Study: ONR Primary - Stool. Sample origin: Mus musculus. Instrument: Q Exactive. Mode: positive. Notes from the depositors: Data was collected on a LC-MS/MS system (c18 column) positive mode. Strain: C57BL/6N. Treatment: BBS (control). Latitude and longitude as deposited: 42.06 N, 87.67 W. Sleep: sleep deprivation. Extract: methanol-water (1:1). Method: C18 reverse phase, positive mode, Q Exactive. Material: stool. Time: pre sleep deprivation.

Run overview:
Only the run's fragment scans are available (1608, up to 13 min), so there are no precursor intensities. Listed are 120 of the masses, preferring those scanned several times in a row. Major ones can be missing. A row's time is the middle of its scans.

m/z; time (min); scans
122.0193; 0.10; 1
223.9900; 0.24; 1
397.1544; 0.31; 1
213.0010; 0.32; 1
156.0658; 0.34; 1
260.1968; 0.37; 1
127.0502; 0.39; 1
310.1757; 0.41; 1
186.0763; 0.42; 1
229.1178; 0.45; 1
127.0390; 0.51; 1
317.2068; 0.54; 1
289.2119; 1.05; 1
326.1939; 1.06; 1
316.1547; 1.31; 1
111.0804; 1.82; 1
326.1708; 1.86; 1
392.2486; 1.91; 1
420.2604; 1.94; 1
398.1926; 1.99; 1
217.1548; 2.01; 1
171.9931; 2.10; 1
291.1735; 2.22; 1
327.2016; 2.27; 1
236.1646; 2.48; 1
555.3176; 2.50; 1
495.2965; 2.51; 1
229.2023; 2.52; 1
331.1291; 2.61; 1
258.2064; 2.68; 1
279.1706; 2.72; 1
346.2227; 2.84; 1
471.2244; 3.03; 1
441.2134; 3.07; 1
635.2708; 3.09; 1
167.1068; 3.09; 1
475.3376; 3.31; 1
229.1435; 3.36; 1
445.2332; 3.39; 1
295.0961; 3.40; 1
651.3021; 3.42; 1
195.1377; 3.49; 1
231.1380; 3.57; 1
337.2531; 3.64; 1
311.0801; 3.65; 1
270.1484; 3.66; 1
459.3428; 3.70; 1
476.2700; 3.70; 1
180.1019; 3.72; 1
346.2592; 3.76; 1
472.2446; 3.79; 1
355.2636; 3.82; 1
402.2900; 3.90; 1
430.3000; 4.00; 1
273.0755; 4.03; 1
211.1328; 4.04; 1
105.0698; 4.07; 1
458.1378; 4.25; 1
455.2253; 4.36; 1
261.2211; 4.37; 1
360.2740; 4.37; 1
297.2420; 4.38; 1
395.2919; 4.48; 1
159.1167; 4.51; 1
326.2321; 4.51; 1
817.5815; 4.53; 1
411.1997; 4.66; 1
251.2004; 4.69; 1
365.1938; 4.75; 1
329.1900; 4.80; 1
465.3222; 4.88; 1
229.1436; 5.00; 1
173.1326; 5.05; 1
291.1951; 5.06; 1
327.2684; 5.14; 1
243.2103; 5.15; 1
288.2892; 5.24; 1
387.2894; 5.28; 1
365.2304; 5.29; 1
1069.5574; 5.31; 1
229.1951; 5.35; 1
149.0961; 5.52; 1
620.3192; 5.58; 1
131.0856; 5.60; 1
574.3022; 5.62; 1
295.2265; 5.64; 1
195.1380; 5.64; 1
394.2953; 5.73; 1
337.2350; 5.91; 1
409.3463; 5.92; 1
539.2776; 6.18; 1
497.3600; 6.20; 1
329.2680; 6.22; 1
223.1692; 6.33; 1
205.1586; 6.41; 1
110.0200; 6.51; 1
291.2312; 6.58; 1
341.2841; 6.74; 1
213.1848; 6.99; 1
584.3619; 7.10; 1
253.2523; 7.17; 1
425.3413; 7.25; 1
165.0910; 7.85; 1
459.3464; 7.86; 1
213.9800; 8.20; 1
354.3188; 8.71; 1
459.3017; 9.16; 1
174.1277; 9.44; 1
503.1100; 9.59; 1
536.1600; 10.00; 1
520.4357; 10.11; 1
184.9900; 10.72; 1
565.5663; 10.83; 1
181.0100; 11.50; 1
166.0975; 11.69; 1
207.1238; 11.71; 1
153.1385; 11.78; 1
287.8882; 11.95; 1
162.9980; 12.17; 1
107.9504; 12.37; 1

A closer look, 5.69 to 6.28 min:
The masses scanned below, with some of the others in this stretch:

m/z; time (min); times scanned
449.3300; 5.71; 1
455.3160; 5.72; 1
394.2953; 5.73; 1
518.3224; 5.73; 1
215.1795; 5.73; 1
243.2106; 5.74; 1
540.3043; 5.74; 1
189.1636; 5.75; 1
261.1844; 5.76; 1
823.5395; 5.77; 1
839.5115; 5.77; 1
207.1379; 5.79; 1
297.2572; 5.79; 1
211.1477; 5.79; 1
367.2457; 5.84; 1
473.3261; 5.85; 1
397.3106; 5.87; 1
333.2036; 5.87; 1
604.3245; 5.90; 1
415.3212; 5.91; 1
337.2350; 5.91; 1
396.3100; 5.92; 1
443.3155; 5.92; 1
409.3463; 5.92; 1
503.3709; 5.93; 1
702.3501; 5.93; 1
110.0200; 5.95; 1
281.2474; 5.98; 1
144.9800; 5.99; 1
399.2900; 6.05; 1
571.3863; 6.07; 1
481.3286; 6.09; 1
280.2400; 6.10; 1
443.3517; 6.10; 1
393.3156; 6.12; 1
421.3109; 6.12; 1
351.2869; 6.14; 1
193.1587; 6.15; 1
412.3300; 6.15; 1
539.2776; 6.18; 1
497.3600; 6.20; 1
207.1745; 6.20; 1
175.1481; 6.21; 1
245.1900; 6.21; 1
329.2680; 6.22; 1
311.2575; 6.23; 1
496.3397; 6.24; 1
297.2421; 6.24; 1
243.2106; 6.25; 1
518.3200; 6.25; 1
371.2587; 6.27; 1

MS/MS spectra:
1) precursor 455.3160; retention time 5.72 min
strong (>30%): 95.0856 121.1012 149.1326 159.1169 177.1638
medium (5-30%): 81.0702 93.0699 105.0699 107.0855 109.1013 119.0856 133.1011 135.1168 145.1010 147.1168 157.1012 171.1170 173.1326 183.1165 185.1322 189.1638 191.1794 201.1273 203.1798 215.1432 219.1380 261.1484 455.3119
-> Ion formula C29H43O4+; adduct and structure open.
Peaks:
455.3119 C29H43O4+ (precursor)
261.1484 C16H21O3+
219.1380 C14H19O2+
215.1432 C15H19O+
203.1798 C15H23+
201.1273 C14H17O+
191.1794 C14H23+
189.1638 C14H21+
185.1322 C14H17+
183.1165 C14H15+
177.1638 C13H21+
173.1326 C13H17+
171.1170 C13H15+
159.1169 C12H15+
157.1012 C12H13+
149.1326 C11H17+
147.1168 C11H15+
145.1010 C11H13+
135.1168 C10H15+
133.1011 C10H13+
121.1012 C9H13+
119.0856 C9H11+
109.1013 C8H13+
107.0855 C8H11+
105.0699 C8H9+
95.0856 C7H11+
93.0699 C7H9+
81.0702 C6H9+

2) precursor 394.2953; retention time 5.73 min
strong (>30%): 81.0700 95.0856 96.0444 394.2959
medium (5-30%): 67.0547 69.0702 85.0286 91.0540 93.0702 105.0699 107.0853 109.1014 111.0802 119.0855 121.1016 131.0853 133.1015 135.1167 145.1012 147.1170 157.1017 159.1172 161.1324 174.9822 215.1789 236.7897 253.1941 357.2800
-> Tentative composition C23H40NO4+.
Peaks:
394.2959 C23H40NO4+ (precursor)
215.1789 C16H23+
161.1324 C12H17+
159.1172 C12H15+
157.1017 C12H13+
147.1170 C11H15+
145.1012 C11H13+
135.1167 C10H15+
133.1015 C10H13+
131.0853 C10H11+
121.1016 C9H13+
119.0855 C9H11+
111.0802 C7H11O+
109.1014 C8H13+
107.0853 C8H11+
105.0699 C8H9+
96.0444 C5H6NO+
95.0856 C7H11+
93.0702 C7H9+
91.0540 C7H7+
85.0286 C4H5O2+
81.0700 C6H9+
69.0702 C5H9+
67.0547 C5H7+

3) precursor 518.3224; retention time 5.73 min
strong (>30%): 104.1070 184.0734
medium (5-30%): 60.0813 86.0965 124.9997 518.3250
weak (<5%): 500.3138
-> [M+H]+ of LPC 18:3, C26H48NO7P (rule-based lipid annotation).
Peaks:
518.3250 C26H49NO7P+ (precursor)
500.3138 C26H47NO6P+ loss of H2O
184.0734 C5H15NO4P+
124.9997 C2H6O4P+
104.1070 C5H14NO+
86.0965 C5H12N+
60.0813 C3H10N+

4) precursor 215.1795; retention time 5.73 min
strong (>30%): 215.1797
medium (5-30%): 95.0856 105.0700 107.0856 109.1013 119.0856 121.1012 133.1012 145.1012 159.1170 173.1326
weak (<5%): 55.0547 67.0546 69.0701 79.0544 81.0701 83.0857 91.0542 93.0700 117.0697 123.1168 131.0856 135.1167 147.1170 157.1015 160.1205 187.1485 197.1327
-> Ion formula C16H23+; adduct and structure open.
Peaks:
215.1797 C16H23+ (precursor)
187.1485 C14H19+ loss of C2H4
173.1326 C13H17+ loss of C3H6
159.1170 C12H15+ loss of C4H8
157.1015 C12H13+ loss of C4H10
147.1170 C11H15+ loss of C5H8
145.1012 C11H13+ loss of C5H10
135.1167 C10H15+ loss of C6H8
133.1012 C10H13+ loss of C6H10
131.0856 C10H11+ loss of C6H12
123.1168 C9H15+ loss of C7H8
121.1012 C9H13+ loss of C7H10
119.0856 C9H11+ loss of C7H12
117.0697 C9H9+ loss of C7H14
109.1013 C8H13+
107.0856 C8H11+
105.0700 C8H9+
95.0856 C7H11+
93.0700 C7H9+
91.0542 C7H7+
83.0857 C6H11+
81.0701 C6H9+
79.0544 C6H7+
69.0701 C5H9+
67.0546 C5H7+
55.0547 C4H7+

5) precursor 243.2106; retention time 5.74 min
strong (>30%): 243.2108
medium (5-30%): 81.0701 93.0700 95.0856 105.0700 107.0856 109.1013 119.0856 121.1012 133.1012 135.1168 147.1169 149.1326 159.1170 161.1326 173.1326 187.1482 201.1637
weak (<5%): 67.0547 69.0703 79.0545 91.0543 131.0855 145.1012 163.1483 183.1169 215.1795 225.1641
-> Ion formula C18H27+; adduct and structure open.
Peaks:
243.2108 C18H27+ (precursor)
215.1795 C16H23+ loss of C2H4
201.1637 C15H21+ loss of C3H6
187.1482 C14H19+ loss of C4H8
173.1326 C13H17+ loss of C5H10
163.1483 C12H19+ loss of C6H8
161.1326 C12H17+ loss of C6H10
159.1170 C12H15+ loss of C6H12
149.1326 C11H17+ loss of C7H10
147.1169 C11H15+ loss of C7H12
145.1012 C11H13+ loss of C7H14
135.1168 C10H15+
133.1012 C10H13+
131.0855 C10H11+
121.1012 C9H13+
119.0856 C9H11+
109.1013 C8H13+
107.0856 C8H11+
105.0700 C8H9+
95.0856 C7H11+
93.0700 C7H9+
91.0543 C7H7+
81.0701 C6H9+
79.0545 C6H7+
69.0703 C5H9+
67.0547 C5H7+

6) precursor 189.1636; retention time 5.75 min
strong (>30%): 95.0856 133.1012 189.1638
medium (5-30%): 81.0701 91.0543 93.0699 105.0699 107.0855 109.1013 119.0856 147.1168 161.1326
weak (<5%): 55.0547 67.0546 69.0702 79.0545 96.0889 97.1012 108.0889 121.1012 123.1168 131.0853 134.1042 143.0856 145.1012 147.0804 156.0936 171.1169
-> Ion formula C14H21+; adduct and structure open.
Peaks:
189.1638 C14H21+ (precursor)
161.1326 C12H17+ loss of C2H4
147.1168 C11H15+ loss of C3H6
145.1012 C11H13+ loss of C3H8
133.1012 C10H13+ loss of C4H8
131.0853 C10H11+ loss of C4H10
121.1012 C9H13+ loss of C5H8
119.0856 C9H11+ loss of C5H10
109.1013 C8H13+ loss of C6H8
107.0855 C8H11+ loss of C6H10
105.0699 C8H9+ loss of C6H12
95.0856 C7H11+ loss of C7H10
93.0699 C7H9+ loss of C7H12
91.0543 C7H7+ loss of C7H14
81.0701 C6H9+
79.0545 C6H7+
69.0702 C5H9+
67.0546 C5H7+
55.0547 C4H7+

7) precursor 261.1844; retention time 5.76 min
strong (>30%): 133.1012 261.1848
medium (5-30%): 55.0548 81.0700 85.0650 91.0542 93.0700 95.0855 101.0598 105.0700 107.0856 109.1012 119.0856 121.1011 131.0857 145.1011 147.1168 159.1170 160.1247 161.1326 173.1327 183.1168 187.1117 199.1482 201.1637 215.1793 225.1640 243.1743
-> Ion formula C17H25O2+; adduct and structure open.
Peaks:
261.1848 C17H25O2+ (precursor)
243.1743 C17H23O+ loss of H2O
225.1640 C17H21+ loss of 2 H2O
215.1793 C16H23+ loss of CH2O2
201.1637 C15H21+ loss of C2H4O2
199.1482 C15H19+ loss of C2H6O2
187.1117 C13H15O+ loss of C4H10O
183.1168 C14H15+
173.1327 C13H17+ loss of C4H8O2
161.1326 C12H17+
160.1247 C12H16+•
159.1170 C12H15+
147.1168 C11H15+
145.1011 C11H13+
133.1012 C10H13+
131.0857 C10H11+
121.1011 C9H13+
119.0856 C9H11+
109.1012 C8H13+
107.0856 C8H11+
105.0700 C8H9+
101.0598 C5H9O2+
95.0855 C7H11+
93.0700 C7H9+
91.0542 C7H7+
85.0650 C5H9O+
81.0700 C6H9+
55.0548 C4H7+

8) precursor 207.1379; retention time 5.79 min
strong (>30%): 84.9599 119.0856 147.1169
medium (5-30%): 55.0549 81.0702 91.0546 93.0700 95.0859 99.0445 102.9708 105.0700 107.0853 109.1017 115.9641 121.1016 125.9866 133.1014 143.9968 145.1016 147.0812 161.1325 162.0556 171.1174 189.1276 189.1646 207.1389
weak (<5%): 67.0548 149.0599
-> Ion formula C13H19O2+; adduct and structure open.
Peaks:
207.1389 C13H19O2+ (precursor)
189.1276 C13H17O+ loss of H2O
171.1174 C13H15+ loss of 2 H2O
161.1325 C12H17+ loss of CH2O2
147.1169 C11H15+ loss of C2H4O2
147.0812 C10H11O+ loss of C3H8O
145.1016 C11H13+ loss of C2H6O2
133.1014 C10H13+ loss of C3H6O2
121.1016 C9H13+ loss of C4H6O2
119.0856 C9H11+ loss of C4H8O2
109.1017 C8H13+ loss of C5H6O2
107.0853 C8H11+
105.0700 C8H9+
99.0445 C5H7O2+
95.0859 C7H11+
93.0700 C7H9+
91.0546 C7H7+
81.0702 C6H9+
55.0549 C4H7+

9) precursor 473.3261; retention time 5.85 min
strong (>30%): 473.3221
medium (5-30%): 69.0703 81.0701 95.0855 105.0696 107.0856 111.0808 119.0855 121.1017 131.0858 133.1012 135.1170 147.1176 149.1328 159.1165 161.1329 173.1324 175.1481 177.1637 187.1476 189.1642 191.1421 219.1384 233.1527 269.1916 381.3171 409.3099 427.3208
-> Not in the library, but it fragments like Platanic acid (CC(=O)C1CCC2(C(=O)O)CCC3(C)C(CCC4C5(C)CCC(O)C(C)(C)C5CCC43C)C12) offset by +13.9793 = +O -H2. (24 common, 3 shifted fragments) Formula C29H44O5, [M+H]+. The scaffold is a hypothesis.
Peaks:
473.3221 C29H45O5+ (precursor)
427.3208 C28H43O3+ loss of CH2O2
409.3099 C28H41O2+ loss of CH2O2 + H2O
233.1527 C15H21O2+
219.1384 C14H19O2+
189.1642 C14H21+
187.1476 C14H19+
177.1637 C13H21+
175.1481 C13H19+
173.1324 C13H17+
161.1329 C12H17+
159.1165 C12H15+
149.1328 C11H17+
147.1176 C11H15+
135.1170 C10H15+
133.1012 C10H13+
131.0858 C10H11+
121.1017 C9H13+
119.0855 C9H11+
107.0856 C8H11+
105.0696 C8H9+
95.0855 C7H11+
81.0701 C6H9+

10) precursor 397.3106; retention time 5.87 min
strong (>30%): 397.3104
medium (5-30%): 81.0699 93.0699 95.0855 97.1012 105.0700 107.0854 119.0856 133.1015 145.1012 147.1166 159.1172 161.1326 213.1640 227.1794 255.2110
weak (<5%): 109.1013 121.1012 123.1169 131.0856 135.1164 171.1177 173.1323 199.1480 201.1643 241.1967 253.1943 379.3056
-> Ion formula C27H41O2+; adduct and structure open.
Peaks:
397.3104 C27H41O2+ (precursor)
255.2110 C19H27+
253.1943 C19H25+
227.1794 C17H23+
213.1640 C16H21+
201.1643 C15H21+
199.1480 C15H19+
173.1323 C13H17+
171.1177 C13H15+
161.1326 C12H17+
159.1172 C12H15+
147.1166 C11H15+
145.1012 C11H13+
135.1164 C10H15+
133.1015 C10H13+
131.0856 C10H11+
123.1169 C9H15+
121.1012 C9H13+
119.0856 C9H11+
109.1013 C8H13+
107.0854 C8H11+
105.0700 C8H9+
97.1012 C7H13+
95.0855 C7H11+
93.0699 C7H9+
81.0699 C6H9+

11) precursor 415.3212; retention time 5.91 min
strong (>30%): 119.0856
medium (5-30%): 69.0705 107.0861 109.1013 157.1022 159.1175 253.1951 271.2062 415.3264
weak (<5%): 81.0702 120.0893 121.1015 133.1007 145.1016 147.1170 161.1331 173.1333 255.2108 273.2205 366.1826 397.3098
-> Ion formula C27H43O3+; adduct and structure open. Class: Prenol lipids.
Peaks:
271.2062 C19H27O+
253.1951 C19H25+
159.1175 C12H15+
157.1022 C12H13+
119.0856 C9H11+
109.1013 C8H13+
107.0861 C8H11+
69.0705 C5H9+

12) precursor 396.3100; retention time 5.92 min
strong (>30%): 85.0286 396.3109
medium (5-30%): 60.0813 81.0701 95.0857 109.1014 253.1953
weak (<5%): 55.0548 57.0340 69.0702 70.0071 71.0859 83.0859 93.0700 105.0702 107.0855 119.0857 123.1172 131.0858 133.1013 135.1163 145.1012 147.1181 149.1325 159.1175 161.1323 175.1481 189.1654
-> Ion formula C23H42NO4+; adduct and structure open.
Peaks:
396.3109 C23H42NO4+ (precursor)
133.1013 C10H13+
109.1014 C8H13+
95.0857 C7H11+
85.0286 C4H5O2+
81.0701 C6H9+
60.0813 C3H10N+

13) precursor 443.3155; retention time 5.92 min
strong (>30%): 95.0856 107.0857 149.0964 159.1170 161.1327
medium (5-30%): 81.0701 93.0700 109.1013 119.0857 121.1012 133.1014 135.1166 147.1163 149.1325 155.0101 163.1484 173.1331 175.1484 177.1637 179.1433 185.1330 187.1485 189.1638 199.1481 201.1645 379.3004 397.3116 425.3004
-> Ion formula C28H43O4+; adduct and structure open.
Peaks:
397.3116 C27H41O2+ loss of CH2O2
379.3004 C27H39O+ loss of CH2O2 + H2O
201.1645 C15H21+
199.1481 C15H19+
189.1638 C14H21+
187.1485 C14H19+
185.1330 C14H17+
179.1433 C12H19O+
177.1637 C13H21+
175.1484 C13H19+
173.1331 C13H17+
163.1484 C12H19+
161.1327 C12H17+
159.1170 C12H15+
149.1325 C11H17+
149.0964 C10H13O+
147.1163 C11H15+
135.1166 C10H15+
133.1014 C10H13+
121.1012 C9H13+
119.0857 C9H11+
109.1013 C8H13+
107.0857 C8H11+
95.0856 C7H11+
93.0700 C7H9+
81.0701 C6H9+

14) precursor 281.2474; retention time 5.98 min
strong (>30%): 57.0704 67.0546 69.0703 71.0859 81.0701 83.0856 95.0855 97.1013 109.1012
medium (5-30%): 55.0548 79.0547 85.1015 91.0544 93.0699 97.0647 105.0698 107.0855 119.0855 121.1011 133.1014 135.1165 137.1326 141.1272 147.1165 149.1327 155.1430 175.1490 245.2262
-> Ion formula C18H33O2+; adduct and structure open.
Peaks:
245.2262 C18H29+ loss of 2 H2O
155.1430 C10H19O+
149.1327 C11H17+
147.1165 C11H15+
141.1272 C9H17O+
137.1326 C10H17+
135.1165 C10H15+
133.1014 C10H13+
121.1011 C9H13+
119.0855 C9H11+
109.1012 C8H13+
107.0855 C8H11+
105.0698 C8H9+
97.1013 C7H13+
97.0647 C6H9O+
95.0855 C7H11+
93.0699 C7H9+
91.0544 C7H7+
85.1015 C6H13+
83.0856 C6H11+
81.0701 C6H9+
79.0547 C6H7+
71.0859 C5H11+
69.0703 C5H9+
67.0546 C5H7+
57.0704 C4H9+
55.0548 C4H7+

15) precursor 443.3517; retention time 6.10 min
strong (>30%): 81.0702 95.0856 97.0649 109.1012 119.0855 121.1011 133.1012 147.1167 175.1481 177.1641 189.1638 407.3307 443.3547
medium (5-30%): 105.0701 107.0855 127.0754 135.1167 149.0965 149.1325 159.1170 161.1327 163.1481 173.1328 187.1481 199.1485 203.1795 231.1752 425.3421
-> Level 3: related to the [M+H]+ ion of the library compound, C=C(C)C1CCC2(C(=O)O)CCC3(C)C(CCC4C5(C)CCC(=O)C(C)(C)C5C(O)CC43C)C12, with -CO (-27.9949 Da). (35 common, 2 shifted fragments) Ion C29H47O3+, neutral C29H46O3. The formula is firmer than the structure.
Peaks:
443.3547 C29H47O3+ (precursor)
425.3421 C29H45O2+ loss of H2O
407.3307 C29H43O+ loss of 2 H2O
231.1752 C16H23O+
203.1795 C15H23+
199.1485 C15H19+
189.1638 C14H21+
187.1481 C14H19+
177.1641 C13H21+
175.1481 C13H19+
173.1328 C13H17+
163.1481 C12H19+
161.1327 C12H17+
159.1170 C12H15+
149.1325 C11H17+
147.1167 C11H15+
135.1167 C10H15+
133.1012 C10H13+
121.1011 C9H13+
119.0855 C9H11+
109.1012 C8H13+
107.0855 C8H11+
105.0701 C8H9+
95.0856 C7H11+
81.0702 C6H9+

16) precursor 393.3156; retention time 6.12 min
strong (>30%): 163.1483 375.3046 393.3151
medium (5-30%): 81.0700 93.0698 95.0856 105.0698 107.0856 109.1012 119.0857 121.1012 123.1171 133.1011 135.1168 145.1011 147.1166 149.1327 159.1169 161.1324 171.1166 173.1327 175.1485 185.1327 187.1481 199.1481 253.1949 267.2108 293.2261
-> Ion formula C28H41O+; adduct and structure open.
Peaks:
393.3151 C28H41O+ (precursor)
375.3046 C28H39+ loss of H2O
293.2261 C22H29+
267.2108 C20H27+
253.1949 C19H25+
199.1481 C15H19+
187.1481 C14H19+
185.1327 C14H17+
175.1485 C13H19+
173.1327 C13H17+
171.1166 C13H15+
163.1483 C12H19+
161.1324 C12H17+
159.1169 C12H15+
149.1327 C11H17+
147.1166 C11H15+
145.1011 C11H13+
135.1168 C10H15+
133.1011 C10H13+
123.1171 C9H15+
121.1012 C9H13+
119.0857 C9H11+
109.1012 C8H13+
107.0856 C8H11+
105.0698 C8H9+
95.0856 C7H11+
93.0698 C7H9+
81.0700 C6H9+

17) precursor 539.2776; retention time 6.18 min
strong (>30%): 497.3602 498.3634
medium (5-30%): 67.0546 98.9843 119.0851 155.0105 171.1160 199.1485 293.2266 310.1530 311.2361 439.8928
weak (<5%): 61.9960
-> Low-mass fragments fit 119.0851 C9H11+, 67.0546 C5H7+.

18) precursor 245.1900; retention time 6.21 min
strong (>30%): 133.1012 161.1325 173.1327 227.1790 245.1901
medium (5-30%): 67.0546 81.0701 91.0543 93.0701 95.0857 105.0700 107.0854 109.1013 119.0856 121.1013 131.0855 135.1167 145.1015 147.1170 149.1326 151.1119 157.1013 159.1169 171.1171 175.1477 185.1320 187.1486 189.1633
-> Ion formula C17H25O+; adduct and structure open.
Peaks:
245.1901 C17H25O+ (precursor)
227.1790 C17H23+ loss of H2O
189.1633 C14H21+ loss of C3H4O
187.1486 C14H19+ loss of C3H6O
185.1320 C14H17+ loss of C3H8O
175.1477 C13H19+ loss of C4H6O
173.1327 C13H17+ loss of C4H8O
171.1171 C13H15+ loss of C4H10O
161.1325 C12H17+ loss of C5H8O
159.1169 C12H15+ loss of C5H10O
157.1013 C12H13+ loss of C5H12O
151.1119 C10H15O+ loss of C7H10
149.1326 C11H17+ loss of C6H8O
147.1170 C11H15+ loss of C6H10O
145.1015 C11H13+
135.1167 C10H15+
133.1012 C10H13+
131.0855 C10H11+
121.1013 C9H13+
119.0856 C9H11+
109.1013 C8H13+
107.0854 C8H11+
105.0700 C8H9+
95.0857 C7H11+
93.0701 C7H9+
91.0543 C7H7+
81.0701 C6H9+
67.0546 C5H7+

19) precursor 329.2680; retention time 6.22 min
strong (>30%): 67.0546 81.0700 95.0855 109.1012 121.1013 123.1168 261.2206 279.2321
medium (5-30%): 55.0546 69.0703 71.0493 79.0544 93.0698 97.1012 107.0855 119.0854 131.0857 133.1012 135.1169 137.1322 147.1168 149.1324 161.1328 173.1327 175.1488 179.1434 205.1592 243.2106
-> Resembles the [M+H]+ spectrum of 8-hydroxy-8-(3-octyloxiran-2-yl)octanoic acid (CCCCCCCCC1OC1C(O)CCCCCCC(=O)O, m/z 315.2530); the precursor differs by +CH2. (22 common, 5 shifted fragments) Likely C19H36O4, observed as [M+H]+. Treat the relationship as a lead only.
Peaks:
279.2321 C18H31O2+
261.2206 C18H29O+
243.2106 C18H27+
175.1488 C13H19+
173.1327 C13H17+
161.1328 C12H17+
149.1324 C11H17+
147.1168 C11H15+
137.1322 C10H17+
135.1169 C10H15+
133.1012 C10H13+
131.0857 C10H11+
123.1168 C9H15+
121.1013 C9H13+
119.0854 C9H11+
109.1012 C8H13+
107.0855 C8H11+
97.1012 C7H13+
95.0855 C7H11+
93.0698 C7H9+
81.0700 C6H9+
79.0544 C6H7+

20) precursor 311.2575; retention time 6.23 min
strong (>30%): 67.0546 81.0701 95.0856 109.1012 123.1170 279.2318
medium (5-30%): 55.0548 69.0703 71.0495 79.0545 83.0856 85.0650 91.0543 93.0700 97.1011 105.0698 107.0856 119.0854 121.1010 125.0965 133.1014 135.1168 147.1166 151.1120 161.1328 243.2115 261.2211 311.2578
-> Appears at about the same time as scan 19, and the two masses fit one molecule, C19H36O4, as [M+H]+ there and [M+H-H2O]+ here. The ion is then C19H35O3+.
Peaks:
311.2578 C19H35O3+ (precursor)
279.2318 C18H31O2+ loss of CH4O
261.2211 C18H29O+
243.2115 C18H27+
161.1328 C12H17+
151.1120 C10H15O+
147.1166 C11H15+
135.1168 C10H15+
133.1014 C10H13+
125.0965 C8H13O+
123.1170 C9H15+
121.1010 C9H13+
119.0854 C9H11+
109.1012 C8H13+
107.0856 C8H11+
105.0698 C8H9+
97.1011 C7H13+
95.0856 C7H11+
93.0700 C7H9+
91.0543 C7H7+
85.0650 C5H9O+
83.0856 C6H11+
81.0701 C6H9+
79.0545 C6H7+
71.0495 C4H7O+
69.0703 C5H9+
67.0546 C5H7+
55.0548 C4H7+

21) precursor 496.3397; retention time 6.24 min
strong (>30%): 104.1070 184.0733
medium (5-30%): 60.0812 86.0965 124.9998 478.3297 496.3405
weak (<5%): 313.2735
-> Level 3: LPC 16:0 | C24H50NO7P | [M+H]+.
Peaks:
496.3405 C24H51NO7P+ (precursor)
478.3297 C24H49NO6P+ loss of H2O
184.0733 C5H15NO4P+
124.9998 C2H6O4P+
104.1070 C5H14NO+
86.0965 C5H12N+
60.0812 C3H10N+

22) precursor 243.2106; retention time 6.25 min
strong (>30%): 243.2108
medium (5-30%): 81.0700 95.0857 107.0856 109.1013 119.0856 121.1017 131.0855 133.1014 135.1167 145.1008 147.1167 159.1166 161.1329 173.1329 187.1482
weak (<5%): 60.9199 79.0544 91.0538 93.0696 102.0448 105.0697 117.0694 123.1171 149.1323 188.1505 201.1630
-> Ion formula C18H27+; adduct and structure open.
Peaks:
243.2108 C18H27+ (precursor)
201.1630 C15H21+ loss of C3H6
187.1482 C14H19+ loss of C4H8
173.1329 C13H17+ loss of C5H10
161.1329 C12H17+ loss of C6H10
159.1166 C12H15+ loss of C6H12
149.1323 C11H17+ loss of C7H10
147.1167 C11H15+ loss of C7H12
145.1008 C11H13+ loss of C7H14
135.1167 C10H15+
133.1014 C10H13+
131.0855 C10H11+
123.1171 C9H15+
121.1017 C9H13+
119.0856 C9H11+
117.0694 C9H9+
109.1013 C8H13+
107.0856 C8H11+
105.0697 C8H9+
95.0857 C7H11+
93.0696 C7H9+
91.0538 C7H7+
81.0700 C6H9+
79.0544 C6H7+

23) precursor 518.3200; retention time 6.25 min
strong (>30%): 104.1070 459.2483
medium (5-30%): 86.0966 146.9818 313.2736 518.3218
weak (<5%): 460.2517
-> Elutes with scan 21, and together they fit one molecule, C24H50NO7P, as [M+H]+ there and [M+Na]+ here. C24H50NO7P, seen as [M+Na]+: LPC 16:0. The spectrum gives chain length, not branching or attachment site.
Peaks:
518.3218 C24H50NNaO7P+ (precursor)
459.2483 C21H41NaO7P+ loss of C3H9N
313.2736 C19H37O3+
146.9818 C2H5NaO4P+
104.1070 C5H14NO+
86.0966 C5H12N+

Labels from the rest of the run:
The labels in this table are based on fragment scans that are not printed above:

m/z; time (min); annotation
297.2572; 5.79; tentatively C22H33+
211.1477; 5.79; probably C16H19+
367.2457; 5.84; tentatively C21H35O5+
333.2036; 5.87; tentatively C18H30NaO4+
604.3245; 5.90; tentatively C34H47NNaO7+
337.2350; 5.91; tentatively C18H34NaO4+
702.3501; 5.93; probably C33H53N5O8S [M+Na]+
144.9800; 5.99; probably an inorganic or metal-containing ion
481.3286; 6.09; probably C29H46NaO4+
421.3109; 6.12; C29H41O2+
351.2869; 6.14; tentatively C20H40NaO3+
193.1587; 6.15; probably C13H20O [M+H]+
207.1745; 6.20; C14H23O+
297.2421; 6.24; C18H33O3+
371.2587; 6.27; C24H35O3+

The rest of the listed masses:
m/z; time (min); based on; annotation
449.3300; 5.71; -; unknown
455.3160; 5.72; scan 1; C29H43O4+
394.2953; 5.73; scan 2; tentatively C23H40NO4+
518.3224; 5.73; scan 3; LPC 18:3, C26H48NO7P [M+H]+
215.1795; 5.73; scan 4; C16H23+
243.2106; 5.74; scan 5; C18H27+
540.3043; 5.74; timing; probably [M+Na]+ of the molecule that gives 518.3224 (LPC 18:3)
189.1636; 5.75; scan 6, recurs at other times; C14H21+ (perhaps background, or a peak's tail)
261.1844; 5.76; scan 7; C17H25O2+
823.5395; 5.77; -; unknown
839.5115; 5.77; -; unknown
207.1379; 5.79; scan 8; C13H19O2+
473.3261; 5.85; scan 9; probably C29H44O5 [M+H]+
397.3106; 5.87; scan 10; C27H41O2+
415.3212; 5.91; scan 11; C27H43O3+
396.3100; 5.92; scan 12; C23H42NO4+
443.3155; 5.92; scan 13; C28H43O4+
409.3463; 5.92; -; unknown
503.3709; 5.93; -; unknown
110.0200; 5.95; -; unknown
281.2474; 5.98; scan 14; C18H33O2+
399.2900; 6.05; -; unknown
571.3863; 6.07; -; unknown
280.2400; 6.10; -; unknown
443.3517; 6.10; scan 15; probably C29H46O3 [M+H]+
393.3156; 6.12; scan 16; C28H41O+
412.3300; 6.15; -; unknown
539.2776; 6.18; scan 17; unknown
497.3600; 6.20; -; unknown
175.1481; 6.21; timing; probably [M+H-H2O]+ of the molecule that gives 193.1587 (C13H20O)
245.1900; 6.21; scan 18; C17H25O+
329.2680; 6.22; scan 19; probably C19H36O4 [M+H]+
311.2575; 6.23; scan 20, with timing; probably [M+H-H2O]+ of the molecule that gives 329.2680 (C19H36O4)
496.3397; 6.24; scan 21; LPC 16:0, C24H50NO7P [M+H]+
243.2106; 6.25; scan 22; C18H27+
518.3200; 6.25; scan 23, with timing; probably [M+Na]+ of the molecule that gives 496.3397 (LPC 16:0)

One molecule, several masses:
- At 5.73 min, 2 masses probably come from one molecule, LPC 18:3 (C26H48NO7P): 518.3224 [M+H]+ and 540.3043 [M+Na]+.
- At 6.15 min, 2 masses probably come from one molecule, C13H20O: 193.1587 [M+H]+ and 175.1481 [M+H-H2O]+.
- At 6.22 min, 2 masses probably come from one molecule, C19H36O4: 329.2680 [M+H]+ and 311.2575 [M+H-H2O]+.
- At 6.24 min, 2 masses probably come from one molecule, LPC 16:0 (C24H50NO7P): 496.3397 [M+H]+ and 518.3200 [M+Na]+.